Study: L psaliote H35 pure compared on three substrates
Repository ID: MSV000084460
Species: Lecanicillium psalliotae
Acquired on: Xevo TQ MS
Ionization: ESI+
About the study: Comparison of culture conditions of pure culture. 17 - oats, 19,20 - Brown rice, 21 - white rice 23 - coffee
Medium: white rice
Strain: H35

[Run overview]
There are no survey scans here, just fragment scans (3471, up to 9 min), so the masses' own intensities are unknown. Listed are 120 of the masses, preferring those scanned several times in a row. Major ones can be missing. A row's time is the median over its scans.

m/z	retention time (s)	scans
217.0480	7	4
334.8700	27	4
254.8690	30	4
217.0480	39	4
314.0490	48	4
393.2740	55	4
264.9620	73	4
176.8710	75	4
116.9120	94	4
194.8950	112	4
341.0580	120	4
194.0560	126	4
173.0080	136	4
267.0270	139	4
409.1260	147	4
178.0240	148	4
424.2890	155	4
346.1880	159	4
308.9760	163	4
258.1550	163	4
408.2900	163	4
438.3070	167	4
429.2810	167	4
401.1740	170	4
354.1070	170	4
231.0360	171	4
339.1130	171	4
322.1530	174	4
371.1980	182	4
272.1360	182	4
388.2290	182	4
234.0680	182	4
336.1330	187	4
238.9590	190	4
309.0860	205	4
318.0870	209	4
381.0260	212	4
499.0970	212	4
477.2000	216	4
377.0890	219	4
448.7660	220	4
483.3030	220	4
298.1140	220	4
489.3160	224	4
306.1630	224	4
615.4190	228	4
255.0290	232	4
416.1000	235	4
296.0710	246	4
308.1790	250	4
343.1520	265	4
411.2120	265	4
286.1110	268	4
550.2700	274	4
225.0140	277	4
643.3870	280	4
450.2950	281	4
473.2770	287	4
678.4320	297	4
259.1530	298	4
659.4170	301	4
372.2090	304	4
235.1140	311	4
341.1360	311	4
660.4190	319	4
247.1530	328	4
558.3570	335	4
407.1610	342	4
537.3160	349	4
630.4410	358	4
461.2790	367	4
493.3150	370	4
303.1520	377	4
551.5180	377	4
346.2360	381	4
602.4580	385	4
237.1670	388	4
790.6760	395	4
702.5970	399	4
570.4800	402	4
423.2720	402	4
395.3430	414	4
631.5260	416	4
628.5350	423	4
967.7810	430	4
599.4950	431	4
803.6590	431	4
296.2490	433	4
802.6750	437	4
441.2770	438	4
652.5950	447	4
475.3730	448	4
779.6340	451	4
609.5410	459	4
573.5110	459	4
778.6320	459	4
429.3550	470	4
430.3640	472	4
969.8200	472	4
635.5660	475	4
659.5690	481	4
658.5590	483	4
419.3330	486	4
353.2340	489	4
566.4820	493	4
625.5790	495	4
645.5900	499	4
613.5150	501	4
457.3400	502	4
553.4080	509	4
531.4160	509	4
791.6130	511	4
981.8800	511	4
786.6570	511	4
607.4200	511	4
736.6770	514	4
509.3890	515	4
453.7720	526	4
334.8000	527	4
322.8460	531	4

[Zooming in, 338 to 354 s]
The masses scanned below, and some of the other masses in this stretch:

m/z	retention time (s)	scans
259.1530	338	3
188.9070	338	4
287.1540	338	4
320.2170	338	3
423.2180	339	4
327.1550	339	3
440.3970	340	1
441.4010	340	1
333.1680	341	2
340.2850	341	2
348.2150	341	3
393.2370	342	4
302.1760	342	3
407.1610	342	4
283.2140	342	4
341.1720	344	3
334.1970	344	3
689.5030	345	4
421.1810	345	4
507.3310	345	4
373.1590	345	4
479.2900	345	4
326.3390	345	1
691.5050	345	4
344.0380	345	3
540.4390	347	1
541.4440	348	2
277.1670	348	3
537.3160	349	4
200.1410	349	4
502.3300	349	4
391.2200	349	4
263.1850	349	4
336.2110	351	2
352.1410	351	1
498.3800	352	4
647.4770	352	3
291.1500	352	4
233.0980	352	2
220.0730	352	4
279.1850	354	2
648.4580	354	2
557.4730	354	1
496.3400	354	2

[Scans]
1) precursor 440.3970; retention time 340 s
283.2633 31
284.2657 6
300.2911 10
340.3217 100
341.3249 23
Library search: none. Formula: undetermined.

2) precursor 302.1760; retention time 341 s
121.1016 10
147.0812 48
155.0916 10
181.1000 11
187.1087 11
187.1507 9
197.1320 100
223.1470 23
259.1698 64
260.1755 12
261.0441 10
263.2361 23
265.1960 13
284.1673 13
The ion is C18H24NO3+. Confidence 0.95.
Fragment ions: 121.1016 C9H13+ | 147.0812 C10H11O+ | 197.1320 C15H17+ | 259.1698 C17H23O2+

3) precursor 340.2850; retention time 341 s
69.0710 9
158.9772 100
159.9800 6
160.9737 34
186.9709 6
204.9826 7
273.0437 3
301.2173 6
Tentative composition C20H38NO3+. This scan alone may not settle the call. Some main peaks are unassigned, so the spectrum may be mixed.

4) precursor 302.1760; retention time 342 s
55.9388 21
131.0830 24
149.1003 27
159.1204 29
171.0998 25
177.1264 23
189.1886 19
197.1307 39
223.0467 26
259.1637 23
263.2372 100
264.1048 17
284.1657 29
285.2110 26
The ion is C18H24NO3+. This scan alone may not settle the call.

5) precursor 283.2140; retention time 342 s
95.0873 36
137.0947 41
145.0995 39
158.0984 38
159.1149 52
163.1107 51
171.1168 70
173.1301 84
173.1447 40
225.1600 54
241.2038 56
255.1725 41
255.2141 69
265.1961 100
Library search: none. Formula: undetermined. Neutral losses: C2H2O to 241.2038.

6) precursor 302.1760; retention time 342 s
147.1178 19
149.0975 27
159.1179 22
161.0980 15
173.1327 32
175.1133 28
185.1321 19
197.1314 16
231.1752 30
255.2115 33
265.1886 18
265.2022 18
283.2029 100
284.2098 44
Tentative composition C18H24NO3+.

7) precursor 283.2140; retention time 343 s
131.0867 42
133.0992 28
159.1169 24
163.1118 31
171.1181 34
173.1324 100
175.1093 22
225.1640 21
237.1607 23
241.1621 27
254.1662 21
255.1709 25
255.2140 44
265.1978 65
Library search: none. Formula: undetermined. Small ions: 173.1324 C13H17+, 159.1169 C12H15+.

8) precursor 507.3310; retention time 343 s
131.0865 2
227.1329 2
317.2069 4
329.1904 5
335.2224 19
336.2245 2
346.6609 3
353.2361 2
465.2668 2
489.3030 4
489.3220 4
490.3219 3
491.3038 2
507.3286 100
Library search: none. Formula: undetermined. Neutral losses: H2O to 489.3220. Small ions: 131.0865 C10H11+.

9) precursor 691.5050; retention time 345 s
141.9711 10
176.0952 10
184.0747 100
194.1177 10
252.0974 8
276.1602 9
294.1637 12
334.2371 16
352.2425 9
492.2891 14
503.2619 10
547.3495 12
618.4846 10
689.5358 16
Tentative composition C36H72N2O8P+. Confidence 0.57. Class: Glycerophospholipids.
Fragment ions: 184.0747 C5H15NO4P+ | 194.1177 C11H16NO2+ | 276.1602 C16H22NO3+ | 334.2371 C20H32NO3+ | 547.3495 C27H52N2O7P+ | 618.4846 C34H69NO6P+

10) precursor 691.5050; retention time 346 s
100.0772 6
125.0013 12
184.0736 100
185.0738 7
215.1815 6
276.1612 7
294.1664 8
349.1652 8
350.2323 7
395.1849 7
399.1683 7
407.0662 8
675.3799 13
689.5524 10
Tentative composition C36H72N2O8P+. Confidence 0.57.
Fragment ions: 184.0736 C5H15NO4P+ | 276.1612 C16H22NO3+ | 350.2323 C20H32NO4+ | 395.1849 C17H32O8P+

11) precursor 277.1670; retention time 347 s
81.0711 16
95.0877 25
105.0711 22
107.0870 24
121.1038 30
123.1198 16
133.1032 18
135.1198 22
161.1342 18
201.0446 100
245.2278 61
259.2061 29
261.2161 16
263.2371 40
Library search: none. Formula: undetermined.

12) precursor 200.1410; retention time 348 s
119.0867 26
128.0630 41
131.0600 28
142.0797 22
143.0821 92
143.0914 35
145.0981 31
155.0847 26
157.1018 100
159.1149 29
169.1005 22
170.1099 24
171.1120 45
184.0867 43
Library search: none. Formula: undetermined. Small ions: 143.0821 C6H11N2O2+.

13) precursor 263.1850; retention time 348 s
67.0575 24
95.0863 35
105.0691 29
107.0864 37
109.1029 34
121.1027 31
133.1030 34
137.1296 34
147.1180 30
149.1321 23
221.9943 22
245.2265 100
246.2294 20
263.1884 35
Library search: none. Formula: undetermined. Small ions: 107.0864 C8H11+, 95.0863 C7H11+.

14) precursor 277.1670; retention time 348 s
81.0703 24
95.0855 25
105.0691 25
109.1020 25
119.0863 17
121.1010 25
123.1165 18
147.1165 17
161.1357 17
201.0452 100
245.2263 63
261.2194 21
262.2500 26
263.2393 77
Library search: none. Formula: undetermined. Small ions: 147.1165 C11H15+, 123.1165 C9H15+, 121.1010 C9H13+, 119.0863 C9H11+, 109.1020 C8H13+, 95.0855 C7H11+, 81.0703 C6H9+.

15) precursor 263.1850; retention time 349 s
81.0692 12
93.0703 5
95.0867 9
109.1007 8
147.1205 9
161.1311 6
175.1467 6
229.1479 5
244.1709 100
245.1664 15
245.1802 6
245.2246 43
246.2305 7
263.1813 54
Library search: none. Formula: undetermined. Small ions: 93.0703 C7H9+.

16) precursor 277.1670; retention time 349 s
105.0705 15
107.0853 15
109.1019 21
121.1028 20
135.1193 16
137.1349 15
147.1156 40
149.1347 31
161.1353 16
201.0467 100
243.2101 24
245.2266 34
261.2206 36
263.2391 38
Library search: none. Formula: undetermined. Small ions: 109.1019 C8H13+, 107.0853 C8H11+, 105.0705 C8H9+.

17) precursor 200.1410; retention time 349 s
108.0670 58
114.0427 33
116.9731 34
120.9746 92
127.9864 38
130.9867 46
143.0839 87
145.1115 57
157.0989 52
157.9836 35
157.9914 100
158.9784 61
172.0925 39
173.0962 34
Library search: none. Formula: undetermined.

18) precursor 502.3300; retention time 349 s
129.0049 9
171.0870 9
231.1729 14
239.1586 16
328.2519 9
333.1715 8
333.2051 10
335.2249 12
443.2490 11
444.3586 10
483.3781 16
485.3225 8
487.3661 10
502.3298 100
Tentative composition C26H49NO6P+. This scan alone may not settle the call.

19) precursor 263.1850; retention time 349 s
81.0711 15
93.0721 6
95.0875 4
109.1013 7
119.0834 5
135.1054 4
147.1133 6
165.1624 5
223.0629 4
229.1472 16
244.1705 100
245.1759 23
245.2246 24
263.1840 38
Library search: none. Formula: undetermined.

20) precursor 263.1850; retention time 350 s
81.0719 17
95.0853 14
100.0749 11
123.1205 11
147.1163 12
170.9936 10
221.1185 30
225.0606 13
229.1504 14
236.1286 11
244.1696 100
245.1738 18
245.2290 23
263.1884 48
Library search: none. Formula: undetermined.

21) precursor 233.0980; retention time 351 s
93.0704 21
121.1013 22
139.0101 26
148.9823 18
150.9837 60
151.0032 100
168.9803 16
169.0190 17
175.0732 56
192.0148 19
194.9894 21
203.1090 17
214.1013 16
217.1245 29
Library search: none. Formula: undetermined. Small ions: 121.1013 C9H13+.

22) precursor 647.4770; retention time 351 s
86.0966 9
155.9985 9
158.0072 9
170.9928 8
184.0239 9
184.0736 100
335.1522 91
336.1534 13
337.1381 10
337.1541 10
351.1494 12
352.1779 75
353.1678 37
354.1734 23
Tentatively the lipid PC O-26:3 (C34H64NO7P, [M+NH4]+). Confidence 0.54.
Fragment ions: 86.0966 C5H12N+ | 184.0736 C5H15NO4P+ | 335.1522 C17H24N2O3P+

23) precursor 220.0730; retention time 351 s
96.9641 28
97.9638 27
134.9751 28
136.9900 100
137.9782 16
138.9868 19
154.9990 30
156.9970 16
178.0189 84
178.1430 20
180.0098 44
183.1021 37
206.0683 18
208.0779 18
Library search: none. Formula: undetermined.

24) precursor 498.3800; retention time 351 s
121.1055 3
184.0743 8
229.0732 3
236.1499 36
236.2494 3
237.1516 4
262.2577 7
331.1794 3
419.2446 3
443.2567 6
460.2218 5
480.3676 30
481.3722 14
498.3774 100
C28H52NO6+; most likely C28H51NO6 as [M+H]+. No structure assigned. Confidence 0.72.
Fragment ions: 236.1499 C10H22NO5+ | 480.3676 C28H50NO5+ | 498.3774 C28H52NO6+ precursor

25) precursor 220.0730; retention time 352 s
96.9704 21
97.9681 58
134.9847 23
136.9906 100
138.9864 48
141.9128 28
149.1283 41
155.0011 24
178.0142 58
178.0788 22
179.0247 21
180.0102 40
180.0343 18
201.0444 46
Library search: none. Formula: undetermined.

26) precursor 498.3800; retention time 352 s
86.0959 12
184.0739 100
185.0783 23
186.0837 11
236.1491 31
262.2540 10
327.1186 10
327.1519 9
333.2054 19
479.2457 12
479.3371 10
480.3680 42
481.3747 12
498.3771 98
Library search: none. Formula: undetermined. Neutral losses: H2O to 480.3680. Small ions: 86.0959 C5H12N+.

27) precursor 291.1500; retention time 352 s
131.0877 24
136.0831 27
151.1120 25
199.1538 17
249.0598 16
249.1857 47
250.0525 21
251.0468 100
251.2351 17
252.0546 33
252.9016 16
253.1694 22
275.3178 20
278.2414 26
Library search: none. Formula: undetermined. Small ions: 151.1120 C10H15O+.

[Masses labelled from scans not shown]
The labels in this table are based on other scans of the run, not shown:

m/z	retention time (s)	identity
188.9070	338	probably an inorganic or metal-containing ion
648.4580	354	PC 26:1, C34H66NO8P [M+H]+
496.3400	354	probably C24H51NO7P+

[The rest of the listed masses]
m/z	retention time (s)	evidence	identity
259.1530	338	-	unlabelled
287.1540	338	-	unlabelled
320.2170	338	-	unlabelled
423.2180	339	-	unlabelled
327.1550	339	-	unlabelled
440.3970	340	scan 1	unlabelled
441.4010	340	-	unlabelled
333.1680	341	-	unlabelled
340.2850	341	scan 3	tentatively C20H38NO3+ (the spectrum may be mixed)
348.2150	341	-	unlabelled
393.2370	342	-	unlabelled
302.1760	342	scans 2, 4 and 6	C18H24NO3+
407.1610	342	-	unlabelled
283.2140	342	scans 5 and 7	unlabelled
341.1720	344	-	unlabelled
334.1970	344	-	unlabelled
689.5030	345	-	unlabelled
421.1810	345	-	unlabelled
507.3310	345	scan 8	unlabelled
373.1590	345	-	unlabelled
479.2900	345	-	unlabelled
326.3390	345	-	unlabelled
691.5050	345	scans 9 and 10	tentatively C36H72N2O8P+
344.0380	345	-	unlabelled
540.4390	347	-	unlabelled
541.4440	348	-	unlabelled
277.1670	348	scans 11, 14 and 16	unlabelled
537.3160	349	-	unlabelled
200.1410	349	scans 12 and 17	unlabelled
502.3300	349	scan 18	tentatively C26H49NO6P+
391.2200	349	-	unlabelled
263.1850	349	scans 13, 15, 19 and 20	unlabelled
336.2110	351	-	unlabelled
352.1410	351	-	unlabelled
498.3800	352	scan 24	probably C28H51NO6 [M+H]+
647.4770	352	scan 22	tentatively PC O-26:3, C34H64NO7P [M+NH4]+
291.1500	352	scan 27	unlabelled
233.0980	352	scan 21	unlabelled
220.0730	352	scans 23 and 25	unlabelled
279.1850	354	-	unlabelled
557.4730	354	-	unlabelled